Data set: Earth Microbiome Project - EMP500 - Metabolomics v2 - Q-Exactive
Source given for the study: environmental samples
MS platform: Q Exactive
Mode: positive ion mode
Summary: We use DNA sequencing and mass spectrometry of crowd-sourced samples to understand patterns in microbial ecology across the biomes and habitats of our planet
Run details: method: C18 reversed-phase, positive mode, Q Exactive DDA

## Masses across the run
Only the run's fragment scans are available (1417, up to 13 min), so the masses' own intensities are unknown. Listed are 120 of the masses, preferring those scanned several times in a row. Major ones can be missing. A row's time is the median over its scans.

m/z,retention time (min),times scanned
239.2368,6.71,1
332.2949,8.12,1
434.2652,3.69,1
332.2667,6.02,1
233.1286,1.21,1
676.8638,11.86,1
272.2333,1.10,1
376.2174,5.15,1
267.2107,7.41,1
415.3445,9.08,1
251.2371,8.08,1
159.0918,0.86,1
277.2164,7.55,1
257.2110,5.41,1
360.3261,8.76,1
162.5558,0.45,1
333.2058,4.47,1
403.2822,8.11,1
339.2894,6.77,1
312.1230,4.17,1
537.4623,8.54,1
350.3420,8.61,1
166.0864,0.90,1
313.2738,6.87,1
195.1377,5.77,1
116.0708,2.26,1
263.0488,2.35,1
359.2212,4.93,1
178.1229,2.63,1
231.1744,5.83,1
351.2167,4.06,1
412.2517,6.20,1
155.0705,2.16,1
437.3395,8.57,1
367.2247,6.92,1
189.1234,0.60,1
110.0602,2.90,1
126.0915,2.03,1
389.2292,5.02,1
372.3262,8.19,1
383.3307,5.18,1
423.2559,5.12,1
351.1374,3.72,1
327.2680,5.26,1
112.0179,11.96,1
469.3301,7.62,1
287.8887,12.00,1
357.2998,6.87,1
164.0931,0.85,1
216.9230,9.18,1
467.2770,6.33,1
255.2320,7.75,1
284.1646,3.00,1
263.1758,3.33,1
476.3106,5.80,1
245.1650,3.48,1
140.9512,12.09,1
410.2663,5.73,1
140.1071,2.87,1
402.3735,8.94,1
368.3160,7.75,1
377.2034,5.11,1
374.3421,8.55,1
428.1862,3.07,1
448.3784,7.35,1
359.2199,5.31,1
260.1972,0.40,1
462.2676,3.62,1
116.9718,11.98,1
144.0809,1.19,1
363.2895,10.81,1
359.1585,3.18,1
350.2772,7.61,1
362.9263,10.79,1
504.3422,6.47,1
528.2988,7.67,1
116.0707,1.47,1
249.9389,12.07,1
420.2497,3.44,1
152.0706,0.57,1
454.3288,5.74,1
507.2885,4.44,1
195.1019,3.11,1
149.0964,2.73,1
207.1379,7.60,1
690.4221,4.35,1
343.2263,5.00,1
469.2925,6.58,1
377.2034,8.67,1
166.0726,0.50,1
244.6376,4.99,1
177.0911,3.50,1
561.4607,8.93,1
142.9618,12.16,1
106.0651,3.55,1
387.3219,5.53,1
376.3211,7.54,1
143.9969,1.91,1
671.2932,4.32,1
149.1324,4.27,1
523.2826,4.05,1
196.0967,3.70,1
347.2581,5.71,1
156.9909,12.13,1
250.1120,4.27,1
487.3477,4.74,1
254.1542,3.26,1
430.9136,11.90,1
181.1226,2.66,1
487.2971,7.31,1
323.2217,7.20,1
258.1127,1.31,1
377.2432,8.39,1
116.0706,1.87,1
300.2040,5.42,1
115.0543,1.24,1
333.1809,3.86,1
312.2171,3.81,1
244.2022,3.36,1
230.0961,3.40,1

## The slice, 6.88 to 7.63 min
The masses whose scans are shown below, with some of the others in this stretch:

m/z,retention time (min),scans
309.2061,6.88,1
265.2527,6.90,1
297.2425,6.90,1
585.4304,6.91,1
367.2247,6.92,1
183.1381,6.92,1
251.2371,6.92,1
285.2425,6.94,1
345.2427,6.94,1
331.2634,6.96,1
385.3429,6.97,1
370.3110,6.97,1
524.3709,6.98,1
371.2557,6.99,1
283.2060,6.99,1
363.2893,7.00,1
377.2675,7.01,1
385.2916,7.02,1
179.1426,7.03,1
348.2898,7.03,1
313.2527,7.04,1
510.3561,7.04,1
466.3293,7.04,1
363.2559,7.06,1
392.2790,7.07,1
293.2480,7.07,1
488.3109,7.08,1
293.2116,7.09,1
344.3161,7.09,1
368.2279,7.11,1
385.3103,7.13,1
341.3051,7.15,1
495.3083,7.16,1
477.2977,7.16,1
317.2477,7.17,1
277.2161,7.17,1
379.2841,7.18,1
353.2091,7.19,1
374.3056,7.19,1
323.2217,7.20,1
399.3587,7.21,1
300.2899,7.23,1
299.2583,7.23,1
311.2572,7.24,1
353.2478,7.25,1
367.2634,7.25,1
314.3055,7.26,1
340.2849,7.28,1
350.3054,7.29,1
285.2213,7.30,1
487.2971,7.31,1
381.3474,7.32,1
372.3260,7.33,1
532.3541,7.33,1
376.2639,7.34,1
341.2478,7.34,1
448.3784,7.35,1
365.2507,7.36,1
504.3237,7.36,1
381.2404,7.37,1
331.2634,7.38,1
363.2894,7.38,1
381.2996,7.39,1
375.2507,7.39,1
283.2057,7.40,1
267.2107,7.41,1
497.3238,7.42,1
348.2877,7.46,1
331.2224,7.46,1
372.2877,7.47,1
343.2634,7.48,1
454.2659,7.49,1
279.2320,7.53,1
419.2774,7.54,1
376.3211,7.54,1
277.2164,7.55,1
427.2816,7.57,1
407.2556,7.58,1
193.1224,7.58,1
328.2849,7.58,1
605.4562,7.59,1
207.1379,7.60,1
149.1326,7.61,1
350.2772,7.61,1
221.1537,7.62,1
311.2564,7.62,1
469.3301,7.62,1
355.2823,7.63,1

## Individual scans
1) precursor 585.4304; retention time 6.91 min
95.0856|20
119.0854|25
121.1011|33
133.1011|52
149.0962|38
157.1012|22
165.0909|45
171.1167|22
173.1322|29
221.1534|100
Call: C40H57O3+; most likely C40H56O3 as [M+H]+. No structure assigned. (p = 0.81). Class: Prenol lipids.
Peak formulas, by exact mass: 95.0856: C7H11+ | 119.0854: C9H11+ | 121.1011: C9H13+ | 133.1011: C10H13+ | 149.0962: C10H13O+ | 157.1012: C12H13+ | 165.0909: C10H13O2+ | 171.1167: C13H15+ | 173.1322: C13H17+ | 221.1534: C14H21O2+
Candidates for C40H56O3 [M+H]+, with the chance of each: Antheraxanthin, CC(C=CC=C(C)C=CC1=C(C)CC(O)CC1(C)C)=CC=CC=C(C)C=CC=C(C)C=CC12OC1(C)CC(O)CC2(C)C (0.16) | capsanthin, CC(C=CC=C(C)C=CC(=O)C1(C)CC(O)CC1(C)C)=CC=CC=C(C)C=CC=C(C)C=CC1=C(C)CC(O)CC1(C)C (0.08) | other (0.76)

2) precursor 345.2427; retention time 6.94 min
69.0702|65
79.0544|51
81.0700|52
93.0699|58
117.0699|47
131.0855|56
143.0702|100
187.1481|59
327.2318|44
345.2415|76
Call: The ion is C22H33O3+. (p = 0.99).
Peak formulas, by exact mass: 69.0702: C5H9+ | 79.0544: C6H7+ | 81.0700: C6H9+ | 93.0699: C7H9+ | 117.0699: C9H9+ | 131.0855: C10H11+ | 143.0702: C7H11O3+ | 187.1481: C14H19+ | 327.2318: C22H31O2+ | 345.2415: C22H33O3+ (precursor)

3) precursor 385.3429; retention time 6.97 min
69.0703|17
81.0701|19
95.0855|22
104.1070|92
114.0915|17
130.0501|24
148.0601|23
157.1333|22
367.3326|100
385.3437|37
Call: C22H45N2O3+; most likely C22H44N2O3 as [M+H]+. No structure assigned. (p = 0.82). Class: Carboxylic acids and derivatives.
Peak formulas, by exact mass: 69.0703: C5H9+ | 81.0701: C6H9+ | 95.0855: C7H11+ | 104.1070: C5H14NO+ | 114.0915: C6H12NO+ | 130.0501: C5H8NO3+ | 157.1333: C8H17N2O+ | 367.3326: C22H43N2O2+ | 385.3437: C22H45N2O3+ (precursor)

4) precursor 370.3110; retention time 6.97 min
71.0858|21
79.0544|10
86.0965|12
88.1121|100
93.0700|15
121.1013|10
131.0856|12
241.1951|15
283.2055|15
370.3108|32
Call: Candidate ion formulas, none certain: C25H40NO+ 0.90. Top candidate: [M+H]+ of C25H39NO. If C25H40NO+: peaks explained: 283.2055 C20H27O+, 241.1951 C18H25+, 131.0856 C10H11+, 121.1013 C9H13+, 93.0700 C7H9+, 88.1121 C5H14N+, 86.0965 C5H12N+, 79.0544 C6H7+, 71.0858 C5H11+.

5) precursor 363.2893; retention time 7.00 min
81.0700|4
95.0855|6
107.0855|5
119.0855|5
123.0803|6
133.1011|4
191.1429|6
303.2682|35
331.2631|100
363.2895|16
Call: The ion is C23H39O3+. (p = 1.00).
Peak formulas, by exact mass: 81.0700: C6H9+ | 95.0855: C7H11+ | 107.0855: C8H11+ | 119.0855: C9H11+ | 123.0803: C8H11O+ | 133.1011: C10H13+ | 191.1429: C13H19O+ | 303.2682: C21H35O+ | 331.2631: C22H35O2+ | 363.2895: C23H39O3+ (precursor)

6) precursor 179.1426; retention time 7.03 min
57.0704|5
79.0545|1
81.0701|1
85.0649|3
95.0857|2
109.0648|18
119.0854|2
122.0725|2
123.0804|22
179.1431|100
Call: C12H19O+; most likely C12H18O as [M+H]+. No structure assigned. (p = 0.80).
Peak formulas, by exact mass: 57.0704: C4H9+ | 79.0545: C6H7+ | 81.0701: C6H9+ | 85.0649: C5H9O+ | 95.0857: C7H11+ | 109.0648: C7H9O+ | 119.0854: C9H11+ | 123.0804: C8H11O+ | 179.1431: C12H19O+ (precursor)

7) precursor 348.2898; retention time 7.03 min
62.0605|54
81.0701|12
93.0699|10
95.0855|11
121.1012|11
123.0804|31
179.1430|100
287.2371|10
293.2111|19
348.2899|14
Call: N-acylethanolamine; NAE 20:4; C22H37NO2; [M+H]+.
Peak formulas, by exact mass: 62.0605: C2H8NO+ | 81.0701: C6H9+ | 93.0699: C7H9+ | 95.0855: C7H11+ | 121.1012: C9H13+ | 123.0804: C8H11O+ | 179.1430: C12H19O+ | 287.2371: C20H31O+ | 348.2899: C22H38NO2+ (precursor)

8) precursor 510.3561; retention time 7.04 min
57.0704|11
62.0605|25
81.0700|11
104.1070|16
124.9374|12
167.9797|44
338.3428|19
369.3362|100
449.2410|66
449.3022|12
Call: Level 3: LPE 20:0 | C25H52NO7P | [M+H]+.
Peak formulas, by exact mass: 57.0704: C4H9+ | 62.0605: C2H8NO+ | 81.0700: C6H9+ | 338.3428: C22H44NO+ | 369.3362: C23H45O3+ | 449.3022: C23H46O6P+

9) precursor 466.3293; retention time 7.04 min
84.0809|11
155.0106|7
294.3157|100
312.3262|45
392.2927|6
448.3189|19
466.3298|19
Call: C23H49NO6P+; most likely C23H48NO6P as [M+H]+. No structure assigned. (p = 0.97). Class: Glycerophospholipids.
Peak formulas, by exact mass: 84.0809: C5H10N+ | 155.0106: C3H8O5P+ | 294.3157: C20H40N+ | 312.3262: C20H42NO+ | 392.2927: C20H43NO4P+ | 448.3189: C23H47NO5P+ | 466.3298: C23H49NO6P+ (precursor)

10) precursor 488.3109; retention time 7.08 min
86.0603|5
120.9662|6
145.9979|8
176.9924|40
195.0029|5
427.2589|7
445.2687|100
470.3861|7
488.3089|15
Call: Comes out with scan 9, and the two masses fit one molecule, C23H48NO6P, as [M+H]+ there and [M+Na]+ here. Likely the lipid LPE O-18:1 (C23H48NO6P, [M+Na]+). (p = 0.71).
Peak formulas, by exact mass: 86.0603: C4H8NO+ | 145.9979: C2H6NNaO3P+ | 176.9924: C3H7NaO5P+ | 195.0029: C3H9NaO6P+ | 427.2589: C21H41NaO5P+ | 445.2687: C21H43NaO6P+ | 488.3089: C23H48NNaO6P+ (precursor)

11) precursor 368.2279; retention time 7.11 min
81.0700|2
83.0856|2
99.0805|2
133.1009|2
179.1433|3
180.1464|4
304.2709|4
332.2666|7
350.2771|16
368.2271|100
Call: Low-mass fragments fit 133.1009 C10H13+, 99.0805 C6H11O+, 83.0856 C6H11+, 81.0700 C6H9+.

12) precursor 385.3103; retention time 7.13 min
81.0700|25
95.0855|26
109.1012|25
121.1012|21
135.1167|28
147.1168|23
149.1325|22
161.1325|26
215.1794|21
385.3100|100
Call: The ion is C26H41O2+. (p = 1.00). Class: Steroids and steroid derivatives.
Peak formulas, by exact mass: 81.0700: C6H9+ | 95.0855: C7H11+ | 109.1012: C8H13+ | 121.1012: C9H13+ | 135.1167: C10H15+ | 147.1168: C11H15+ | 149.1325: C11H17+ | 161.1325: C12H17+ | 215.1794: C16H23+ | 385.3100: C26H41O2+ (precursor)

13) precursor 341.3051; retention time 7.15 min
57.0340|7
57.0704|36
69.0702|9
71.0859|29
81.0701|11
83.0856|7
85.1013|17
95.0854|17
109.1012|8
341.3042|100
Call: The ion is C21H41O3+. (p = 1.00). Class: Glycerolipids.
Peak formulas, by exact mass: 57.0340: C3H5O+ | 57.0704: C4H9+ | 69.0702: C5H9+ | 71.0859: C5H11+ | 81.0701: C6H9+ | 83.0856: C6H11+ | 85.1013: C6H13+ | 95.0854: C7H11+ | 109.1012: C8H13+ | 341.3042: C21H41O3+ (precursor)

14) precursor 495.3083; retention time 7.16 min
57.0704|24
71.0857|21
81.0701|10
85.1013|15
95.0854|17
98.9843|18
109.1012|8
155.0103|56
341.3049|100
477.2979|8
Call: The ion is C24H48O8P+. (p = 0.93). Class: Glycerophospholipids.
Peak formulas, by exact mass: 57.0704: C4H9+ | 71.0857: C5H11+ | 81.0701: C6H9+ | 85.1013: C6H13+ | 95.0854: C7H11+ | 98.9843: H4O4P+ | 109.1012: C8H13+ | 155.0103: C3H8O5P+ | 341.3049: C21H41O3+ | 477.2979: C24H46O7P+

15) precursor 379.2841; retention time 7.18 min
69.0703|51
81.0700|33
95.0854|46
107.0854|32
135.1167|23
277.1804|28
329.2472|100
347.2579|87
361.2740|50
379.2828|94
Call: The ion is C23H39O4+. (p = 0.99).
Peak formulas, by exact mass: 69.0703: C5H9+ | 81.0700: C6H9+ | 95.0854: C7H11+ | 107.0854: C8H11+ | 135.1167: C10H15+ | 277.1804: C17H25O3+ | 329.2472: C22H33O2+ | 347.2579: C22H35O3+ | 361.2740: C23H37O3+ | 379.2828: C23H39O4+ (precursor)

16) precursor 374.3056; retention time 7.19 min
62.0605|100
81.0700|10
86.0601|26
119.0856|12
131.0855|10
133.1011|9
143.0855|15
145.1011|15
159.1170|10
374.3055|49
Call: Fragments are those of a N-acylethanolamine. Mass fits NAE 22:5, C24H39NO2, as [M+H]+.
Peak formulas, by exact mass: 62.0605: C2H8NO+ | 81.0700: C6H9+ | 86.0601: C4H8NO+ | 119.0856: C9H11+ | 131.0855: C10H11+ | 133.1011: C10H13+ | 143.0855: C11H11+ | 145.1011: C11H13+ | 159.1170: C12H15+ | 374.3055: C24H40NO2+ (precursor)

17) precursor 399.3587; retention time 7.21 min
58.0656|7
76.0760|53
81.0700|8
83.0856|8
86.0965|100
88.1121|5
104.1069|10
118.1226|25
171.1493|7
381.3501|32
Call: C23H47N2O3+; most likely C23H46N2O3 as [M+H]+. No structure assigned. (p = 0.92). Class: Carboxylic acids and derivatives.
Peak formulas, by exact mass: 58.0656: C3H8N+ | 76.0760: C3H10NO+ | 81.0700: C6H9+ | 83.0856: C6H11+ | 86.0965: C5H12N+ | 88.1121: C5H14N+ | 104.1069: C5H14NO+ | 118.1226: C6H16NO+ | 171.1493: C9H19N2O+

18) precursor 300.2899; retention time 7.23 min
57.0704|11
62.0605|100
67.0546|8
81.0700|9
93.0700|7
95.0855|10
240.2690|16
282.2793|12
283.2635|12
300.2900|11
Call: N-acylethanolamine; NAE 16:0; C18H37NO2; [M+H]+.
Peak formulas, by exact mass: 57.0704: C4H9+ | 62.0605: C2H8NO+ | 67.0546: C5H7+ | 81.0700: C6H9+ | 93.0700: C7H9+ | 95.0855: C7H11+ | 240.2690: C16H34N+ | 282.2793: C18H36NO+ | 283.2635: C18H35O2+ | 300.2900: C18H38NO2+ (precursor)

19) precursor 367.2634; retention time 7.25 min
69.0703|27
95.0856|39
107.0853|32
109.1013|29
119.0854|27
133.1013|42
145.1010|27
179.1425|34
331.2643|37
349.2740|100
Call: The ion is C25H35O2+. (p = 0.99).
Peak formulas, by exact mass: 69.0703: C5H9+ | 95.0856: C7H11+ | 107.0853: C8H11+ | 109.1013: C8H13+ | 119.0854: C9H11+ | 133.1013: C10H13+ | 145.1010: C11H13+ | 179.1425: C12H19O+

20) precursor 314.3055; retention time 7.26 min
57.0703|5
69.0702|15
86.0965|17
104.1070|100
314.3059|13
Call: C19H40NO2+; most likely C19H39NO2 as [M+H]+. No structure assigned. (p = 0.99).
Peak formulas, by exact mass: 57.0703: C4H9+ | 69.0702: C5H9+ | 86.0965: C5H12N+ | 104.1070: C5H14NO+ | 314.3059: C19H40NO2+ (precursor)
Candidates for C19H39NO2 [M+H]+, with the chance of each: N-[(2R)-1-hydroxy-3-methylbutan-2-yl]tetradecanamide, CCCCCCCCCCCCCC(=O)NC(CO)C(C)C (0.16) | other (0.84)

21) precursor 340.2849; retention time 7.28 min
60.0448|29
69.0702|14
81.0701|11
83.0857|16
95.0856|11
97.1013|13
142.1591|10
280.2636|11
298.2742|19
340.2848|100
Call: C20H38NO3+; most likely C20H37NO3 as [M+H]+. No structure assigned. (p = 0.79). Class: Fatty Acyls.
Peak formulas, by exact mass: 60.0448: C2H6NO+ | 69.0702: C5H9+ | 81.0701: C6H9+ | 83.0857: C6H11+ | 95.0856: C7H11+ | 97.1013: C7H13+ | 142.1591: C9H20N+ | 280.2636: C18H34NO+ | 298.2742: C18H36NO2+ | 340.2848: C20H38NO3+ (precursor)

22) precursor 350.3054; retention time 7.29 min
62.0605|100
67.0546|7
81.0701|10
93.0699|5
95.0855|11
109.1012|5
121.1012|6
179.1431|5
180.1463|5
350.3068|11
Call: N-acylethanolamine; NAE 20:3; C22H39NO2; [M+H]+.
Peak formulas, by exact mass: 62.0605: C2H8NO+ | 67.0546: C5H7+ | 81.0701: C6H9+ | 93.0699: C7H9+ | 95.0855: C7H11+ | 109.1012: C8H13+ | 121.1012: C9H13+ | 179.1431: C12H19O+ | 350.3068: C22H40NO2+ (precursor)

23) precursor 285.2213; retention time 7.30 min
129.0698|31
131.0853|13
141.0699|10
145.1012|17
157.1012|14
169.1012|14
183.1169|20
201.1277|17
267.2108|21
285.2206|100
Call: The ion is C20H29O+. (p = 1.00).
Peak formulas, by exact mass: 129.0698: C10H9+ | 131.0853: C10H11+ | 141.0699: C11H9+ | 145.1012: C11H13+ | 157.1012: C12H13+ | 169.1012: C13H13+ | 183.1169: C14H15+ | 201.1277: C14H17O+ | 267.2108: C20H27+ | 285.2206: C20H29O+ (precursor)

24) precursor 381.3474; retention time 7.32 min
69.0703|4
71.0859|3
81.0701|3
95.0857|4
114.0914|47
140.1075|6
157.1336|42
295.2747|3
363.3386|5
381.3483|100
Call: Tentative composition C23H45N2O2+. (p = 0.85).
Peak formulas, by exact mass: 69.0703: C5H9+ | 71.0859: C5H11+ | 81.0701: C6H9+ | 95.0857: C7H11+ | 114.0914: C6H12NO+ | 140.1075: C8H14NO+ | 157.1336: C8H17N2O+ | 295.2747: C18H35N2O+ | 381.3483: C23H45N2O2+ (precursor)

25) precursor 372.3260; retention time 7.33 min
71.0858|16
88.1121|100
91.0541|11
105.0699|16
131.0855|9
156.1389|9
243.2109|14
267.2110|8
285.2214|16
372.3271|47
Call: The ion is C25H42NO+. (p = 1.00). Class: Fatty Acyls.
Peak formulas, by exact mass: 71.0858: C5H11+ | 88.1121: C5H14N+ | 91.0541: C7H7+ | 105.0699: C8H9+ | 131.0855: C10H11+ | 156.1389: C9H18NO+ | 243.2109: C18H27+ | 285.2214: C20H29O+ | 372.3271: C25H42NO+ (precursor)
Candidates, with the chance of each: amylamine-C20:5, CCC=CCC=CCC=CCC=CCC=CCCCC(=O)NCCCCC as [M+H]+ (0.07) | CCCCCNC(=O)CCCC=CCC=CCC=CC=CC(O)CCCCC as [M+H-H2O]+ (in silico) (0.06) | other (0.87)

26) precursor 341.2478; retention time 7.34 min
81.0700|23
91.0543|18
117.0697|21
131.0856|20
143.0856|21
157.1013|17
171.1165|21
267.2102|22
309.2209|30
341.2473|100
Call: The ion is C23H33O2+. (p = 0.99).
Peak formulas, by exact mass: 81.0700: C6H9+ | 91.0543: C7H7+ | 117.0697: C9H9+ | 131.0856: C10H11+ | 143.0856: C11H11+ | 157.1013: C12H13+ | 171.1165: C13H15+ | 267.2102: C20H27+ | 309.2209: C22H29O+ | 341.2473: C23H33O2+ (precursor)

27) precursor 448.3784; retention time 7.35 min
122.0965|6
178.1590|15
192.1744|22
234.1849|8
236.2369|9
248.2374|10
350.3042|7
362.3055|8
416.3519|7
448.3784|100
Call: Tentative composition C28H50NO3+. (p = 0.67).
Peak formulas, by exact mass: 122.0965: C8H12N+ | 178.1590: C12H20N+ | 192.1744: C13H22N+ | 234.1849: C15H24NO+ | 236.2369: C16H30N+ | 248.2374: C17H30N+ | 350.3042: C22H40NO2+ | 362.3055: C23H40NO2+ | 416.3519: C27H46NO2+ | 448.3784: C28H50NO3+ (precursor)

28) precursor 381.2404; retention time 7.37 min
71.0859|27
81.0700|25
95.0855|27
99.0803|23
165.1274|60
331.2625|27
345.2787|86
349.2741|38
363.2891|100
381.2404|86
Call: Low-mass fragments fit 165.1274 C11H17O+, 99.0803 C6H11O+, 95.0855 C7H11+, 81.0700 C6H9+, 71.0859 C5H11+.

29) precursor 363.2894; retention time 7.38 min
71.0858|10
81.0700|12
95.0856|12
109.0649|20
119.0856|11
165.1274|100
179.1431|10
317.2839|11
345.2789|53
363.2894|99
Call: The ion is C23H39O3+. (p = 0.92).
Peak formulas, by exact mass: 71.0858: C5H11+ | 81.0700: C6H9+ | 95.0856: C7H11+ | 109.0649: C7H9O+ | 119.0856: C9H11+ | 165.1274: C11H17O+ | 179.1431: C12H19O+ | 317.2839: C22H37O+ | 345.2789: C23H37O2+ | 363.2894: C23H39O3+ (precursor)

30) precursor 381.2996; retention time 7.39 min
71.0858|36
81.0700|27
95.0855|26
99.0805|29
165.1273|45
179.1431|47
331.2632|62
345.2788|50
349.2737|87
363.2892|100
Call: The ion is C23H41O4+. (p = 0.99).
Peak formulas, by exact mass: 71.0858: C5H11+ | 81.0700: C6H9+ | 95.0855: C7H11+ | 99.0805: C6H11O+ | 165.1273: C11H17O+ | 179.1431: C12H19O+ | 331.2632: C22H35O2+ | 345.2788: C23H37O2+ | 349.2737: C22H37O3+ | 363.2892: C23H39O3+

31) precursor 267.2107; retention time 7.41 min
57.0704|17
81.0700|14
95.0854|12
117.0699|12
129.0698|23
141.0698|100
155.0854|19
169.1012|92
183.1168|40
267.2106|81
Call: The ion is C20H27+. (p = 0.98).
Peak formulas, by exact mass: 57.0704: C4H9+ | 81.0700: C6H9+ | 95.0854: C7H11+ | 117.0699: C9H9+ | 129.0698: C10H9+ | 141.0698: C11H9+ | 155.0854: C12H11+ | 169.1012: C13H13+ | 183.1168: C14H15+ | 267.2106: C20H27+ (precursor)

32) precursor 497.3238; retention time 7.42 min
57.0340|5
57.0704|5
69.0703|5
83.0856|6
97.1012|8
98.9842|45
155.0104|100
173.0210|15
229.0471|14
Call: Lipid LPG O-18:1 (C24H49O8P, [M+H]+); chains and positions are not fixed. (p = 0.95).
Peak formulas, by exact mass: 57.0340: C3H5O+ | 57.0704: C4H9+ | 69.0703: C5H9+ | 83.0856: C6H11+ | 97.1012: C7H13+ | 98.9842: H4O4P+ | 155.0104: C3H8O5P+ | 173.0210: C3H10O6P+ | 229.0471: C6H14O7P+

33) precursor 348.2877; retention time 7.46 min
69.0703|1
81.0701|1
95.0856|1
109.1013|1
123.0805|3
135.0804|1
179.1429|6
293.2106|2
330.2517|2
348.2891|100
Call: Tentative composition C20H39NNaO2+. This ion alone may not settle the call. (p = 0.72).
Peak formulas, by exact mass: 69.0703: C5H9+ | 81.0701: C6H9+ | 95.0856: C7H11+ | 109.1013: C8H13+ | 123.0805: C8H11O+ | 135.0804: C9H11O+ | 179.1429: C12H19O+ | 348.2891: C20H39NNaO2+ (precursor)

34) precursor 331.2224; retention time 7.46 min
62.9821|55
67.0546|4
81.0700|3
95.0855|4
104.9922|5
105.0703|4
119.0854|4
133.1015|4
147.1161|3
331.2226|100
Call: Low-mass fragments fit 133.1015 C10H13+, 119.0854 C9H11+, 105.0703 C8H9+, 95.0855 C7H11+, 81.0700 C6H9+, 67.0546 C5H7+.

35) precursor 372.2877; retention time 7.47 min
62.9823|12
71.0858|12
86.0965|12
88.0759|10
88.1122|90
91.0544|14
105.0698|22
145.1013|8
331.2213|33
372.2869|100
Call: Tentative composition C22H39NNaO2+. This ion alone may not settle the call. (p = 0.51).
Peak formulas, by exact mass: 71.0858: C5H11+ | 86.0965: C5H12N+ | 88.0759: C4H10NO+ | 88.1122: C5H14N+ | 91.0544: C7H7+ | 105.0698: C8H9+ | 145.1013: C11H13+ | 372.2869: C22H39NNaO2+ (precursor)

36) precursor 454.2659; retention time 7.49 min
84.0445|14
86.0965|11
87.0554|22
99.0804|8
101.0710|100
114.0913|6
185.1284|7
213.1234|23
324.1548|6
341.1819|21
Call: Tentative composition C21H36N5O6+. (p = 0.78).
Peak formulas, by exact mass: 84.0445: C4H6NO+ | 86.0965: C5H12N+ | 87.0554: C3H7N2O+ | 99.0804: C6H11O+ | 101.0710: C4H9N2O+ | 114.0913: C6H12NO+ | 185.1284: C9H17N2O2+ | 213.1234: C10H17N2O3+ | 324.1548: C15H22N3O5+ | 341.1819: C15H25N4O5+

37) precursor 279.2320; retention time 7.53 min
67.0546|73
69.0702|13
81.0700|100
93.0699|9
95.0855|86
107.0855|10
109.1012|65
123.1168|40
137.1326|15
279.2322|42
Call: The ion is C18H31O2+. (p = 1.00). Class: Fatty Acyls.
Peak formulas, by exact mass: 67.0546: C5H7+ | 69.0702: C5H9+ | 81.0700: C6H9+ | 93.0699: C7H9+ | 95.0855: C7H11+ | 107.0855: C8H11+ | 109.1012: C8H13+ | 123.1168: C9H15+ | 137.1326: C10H17+ | 279.2322: C18H31O2+ (precursor)

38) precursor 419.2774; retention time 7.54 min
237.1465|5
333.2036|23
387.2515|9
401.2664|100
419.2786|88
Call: C23H40NaO5+; most likely C23H40O5 as [M+Na]+. No structure assigned. (p = 0.95). Class: Fatty Acyls.
Peak formulas, by exact mass: 237.1465: C12H22NaO3+ | 333.2036: C18H30NaO4+ | 387.2515: C22H36NaO4+ | 401.2664: C23H38NaO4+ | 419.2786: C23H40NaO5+ (precursor)
Candidates for C23H40O5 [M+Na]+, with the chance of each: CCCCC(O)C(C)(C)C=CC1C(O)CC(=O)C1CCCCCCC(=O)OC (0.06) | CCC=C(C)CC(C)C(=O)C(C)C1(O)OC(C(C)C(=O)CC)C(C)C(O)C1C (0.03) | CCCCC(C)(O)CC=CC1CCC(=O)C1CCCCCCC(=O)C(O)OC (0.03) | other (0.88)

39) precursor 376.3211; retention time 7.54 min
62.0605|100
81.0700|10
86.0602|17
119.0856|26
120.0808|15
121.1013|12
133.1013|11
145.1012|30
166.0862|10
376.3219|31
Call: NAE 22:4, C24H41NO2, [M+H]+; N-acylethanolamine by its class-specific fragments.
Peak formulas, by exact mass: 62.0605: C2H8NO+ | 81.0700: C6H9+ | 86.0602: C4H8NO+ | 119.0856: C9H11+ | 120.0808: C8H10N+ | 121.1013: C9H13+ | 133.1013: C10H13+ | 145.1012: C11H13+ | 166.0862: C9H12NO2+ | 376.3219: C24H42NO2+ (precursor)

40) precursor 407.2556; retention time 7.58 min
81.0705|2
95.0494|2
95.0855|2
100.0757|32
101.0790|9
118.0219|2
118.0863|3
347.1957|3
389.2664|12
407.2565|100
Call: Low-mass fragments fit 118.0863 C5H12NO2+, 100.0757 C5H10NO+, 95.0855 C7H11+, 81.0705 C6H9+.

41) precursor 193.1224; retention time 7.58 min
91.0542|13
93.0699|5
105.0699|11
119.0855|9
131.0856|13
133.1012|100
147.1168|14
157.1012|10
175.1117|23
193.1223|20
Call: The ion is C12H17O2+. (p = 1.00).
Peak formulas, by exact mass: 91.0542: C7H7+ | 93.0699: C7H9+ | 105.0699: C8H9+ | 119.0855: C9H11+ | 131.0856: C10H11+ | 133.1012: C10H13+ | 147.1168: C11H15+ | 157.1012: C12H13+ | 175.1117: C12H15O+ | 193.1223: C12H17O2+ (precursor)

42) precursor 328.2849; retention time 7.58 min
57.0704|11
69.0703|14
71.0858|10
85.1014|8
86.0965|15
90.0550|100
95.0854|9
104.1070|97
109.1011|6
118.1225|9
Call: Level 3: C19H37NO3 | [M+H]+ | Ala-C16:0 or isomer | CCCCCCCCCCCCCCCC(=O)NC(C)C(=O)O Chain isomers are possible.
Peak formulas, by exact mass: 57.0704: C4H9+ | 69.0703: C5H9+ | 71.0858: C5H11+ | 85.1014: C6H13+ | 90.0550: C3H8NO2+ | 95.0854: C7H11+ | 109.1011: C8H13+

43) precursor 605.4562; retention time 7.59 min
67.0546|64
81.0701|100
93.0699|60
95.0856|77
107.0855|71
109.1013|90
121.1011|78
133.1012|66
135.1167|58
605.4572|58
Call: Tentative composition C40H61O4+. (p = 0.71).
Peak formulas, by exact mass: 67.0546: C5H7+ | 81.0701: C6H9+ | 93.0699: C7H9+ | 95.0856: C7H11+ | 107.0855: C8H11+ | 109.1013: C8H13+ | 121.1011: C9H13+ | 133.1012: C10H13+ | 135.1167: C10H15+ | 605.4572: C40H61O4+ (precursor)

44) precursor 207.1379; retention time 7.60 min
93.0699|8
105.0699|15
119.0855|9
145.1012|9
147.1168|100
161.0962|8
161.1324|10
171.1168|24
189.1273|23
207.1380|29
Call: The ion is C13H19O2+. (p = 1.00).
Peak formulas, by exact mass: 93.0699: C7H9+ | 105.0699: C8H9+ | 119.0855: C9H11+ | 145.1012: C11H13+ | 147.1168: C11H15+ | 161.0962: C11H13O+ | 161.1324: C12H17+ | 171.1168: C13H15+ | 189.1273: C13H17O+ | 207.1380: C13H19O2+ (precursor)

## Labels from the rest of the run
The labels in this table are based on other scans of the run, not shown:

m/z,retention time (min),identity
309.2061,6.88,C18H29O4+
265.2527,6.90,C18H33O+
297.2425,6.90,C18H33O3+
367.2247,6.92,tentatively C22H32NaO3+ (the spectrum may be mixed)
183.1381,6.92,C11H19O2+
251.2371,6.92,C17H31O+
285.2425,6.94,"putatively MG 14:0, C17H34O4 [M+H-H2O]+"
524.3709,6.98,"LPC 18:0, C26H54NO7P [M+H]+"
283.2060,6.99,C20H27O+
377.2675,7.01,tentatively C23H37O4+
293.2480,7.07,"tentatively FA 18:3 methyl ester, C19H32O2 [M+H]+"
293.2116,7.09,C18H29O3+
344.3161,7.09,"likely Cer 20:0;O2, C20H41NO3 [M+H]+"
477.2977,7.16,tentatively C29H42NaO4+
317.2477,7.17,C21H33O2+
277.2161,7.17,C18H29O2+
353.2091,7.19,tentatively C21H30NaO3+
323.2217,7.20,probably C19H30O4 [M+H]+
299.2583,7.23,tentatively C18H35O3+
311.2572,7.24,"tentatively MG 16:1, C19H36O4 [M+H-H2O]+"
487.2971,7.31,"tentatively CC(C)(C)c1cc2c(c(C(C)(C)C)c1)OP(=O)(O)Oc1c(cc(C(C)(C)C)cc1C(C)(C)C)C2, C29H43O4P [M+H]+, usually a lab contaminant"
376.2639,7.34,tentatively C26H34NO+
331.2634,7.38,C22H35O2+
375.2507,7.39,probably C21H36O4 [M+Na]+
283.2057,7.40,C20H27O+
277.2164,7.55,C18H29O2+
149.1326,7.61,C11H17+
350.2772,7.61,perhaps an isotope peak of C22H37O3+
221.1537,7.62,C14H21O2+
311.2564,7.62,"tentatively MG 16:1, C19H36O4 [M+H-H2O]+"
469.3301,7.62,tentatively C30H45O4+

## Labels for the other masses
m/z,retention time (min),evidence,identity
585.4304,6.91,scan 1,probably C40H56O3 [M+H]+
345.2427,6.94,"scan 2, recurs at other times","C22H33O3+ (perhaps background, or a peak's tail)"
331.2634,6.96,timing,probably [M+H-NH3]+ of the molecule that gives 348.2898 (NAE 20:4)
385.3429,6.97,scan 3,probably C22H44N2O3 [M+H]+
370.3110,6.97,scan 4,unknown
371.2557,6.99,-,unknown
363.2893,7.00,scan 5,C23H39O3+
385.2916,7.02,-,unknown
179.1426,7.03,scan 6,probably C12H18O [M+H]+
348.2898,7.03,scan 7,"NAE 20:4, C22H37NO2 [M+H]+"
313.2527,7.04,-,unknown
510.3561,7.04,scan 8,"LPE 20:0, C25H52NO7P [M+H]+"
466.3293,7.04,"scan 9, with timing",probably [M+H]+ of the molecule that gives 488.3109 (likely LPE O-18:1)
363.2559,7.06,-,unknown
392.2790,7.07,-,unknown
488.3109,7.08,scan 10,"likely LPE O-18:1, C23H48NO6P [M+Na]+"
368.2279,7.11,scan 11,unknown
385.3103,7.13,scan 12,C26H41O2+
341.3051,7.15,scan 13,C21H41O3+
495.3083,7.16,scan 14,C24H48O8P+
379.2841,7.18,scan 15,C23H39O4+
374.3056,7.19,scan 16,"NAE 22:5, C24H39NO2 [M+H]+"
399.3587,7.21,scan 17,probably C23H46N2O3 [M+H]+
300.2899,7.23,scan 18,"NAE 16:0, C18H37NO2 [M+H]+"
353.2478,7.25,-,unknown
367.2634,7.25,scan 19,C25H35O2+
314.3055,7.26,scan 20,probably C19H39NO2 [M+H]+
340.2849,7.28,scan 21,probably C20H37NO3 [M+H]+
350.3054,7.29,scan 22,"NAE 20:3, C22H39NO2 [M+H]+"
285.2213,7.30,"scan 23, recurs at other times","C20H29O+ (perhaps background, or a peak's tail)"
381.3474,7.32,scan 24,tentatively C23H45N2O2+
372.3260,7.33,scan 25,C25H42NO+
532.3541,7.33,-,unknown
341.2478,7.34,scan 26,C23H33O2+
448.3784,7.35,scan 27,tentatively C28H50NO3+
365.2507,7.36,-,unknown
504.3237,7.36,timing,"probably [M+NH4]+ of the molecule that gives 487.2971 (C29H43O4P), usually a lab contaminant"
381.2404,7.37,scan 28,unknown
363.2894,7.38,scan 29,C23H39O3+
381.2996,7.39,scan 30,C23H41O4+
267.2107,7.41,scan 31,C20H27+
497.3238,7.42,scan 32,"LPG O-18:1, C24H49O8P [M+H]+"
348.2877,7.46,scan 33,tentatively C20H39NNaO2+
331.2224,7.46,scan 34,unknown
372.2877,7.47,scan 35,tentatively C22H39NNaO2+
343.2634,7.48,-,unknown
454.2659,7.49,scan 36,tentatively C21H36N5O6+
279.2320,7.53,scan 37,C18H31O2+
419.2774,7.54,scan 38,probably C23H40O5 [M+Na]+
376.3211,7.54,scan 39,"NAE 22:4, C24H41NO2 [M+H]+"
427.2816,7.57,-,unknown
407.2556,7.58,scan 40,unknown
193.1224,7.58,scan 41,C12H17O2+
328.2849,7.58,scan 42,"tentatively Ala-C16:0 or an isomer, C19H37NO3 [M+H]+"
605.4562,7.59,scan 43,tentatively C40H61O4+
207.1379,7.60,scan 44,C13H19O2+
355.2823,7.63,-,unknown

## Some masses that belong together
- At 7.03 min, 2 masses probably come from one molecule, NAE 20:4 (C22H37NO2): 348.2898 [M+H]+ and 331.2634 [M+H-NH3]+.
- At 7.08 min, 2 masses probably come from one molecule, likely LPE O-18:1 (C23H48NO6P): 488.3109 [M+Na]+ and 466.3293 [M+H]+.
- At 7.31 min, 2 masses probably come from one molecule, tentatively CC(C)(C)c1cc2c(c(C(C)(C)C)c1)OP(=O)(O)Oc1c(cc(C(C)(C)C)cc1C(C)(C)C)C2 (C29H43O4P), usually a lab contaminant: 487.2971 [M+H]+ and 504.3237 [M+NH4]+.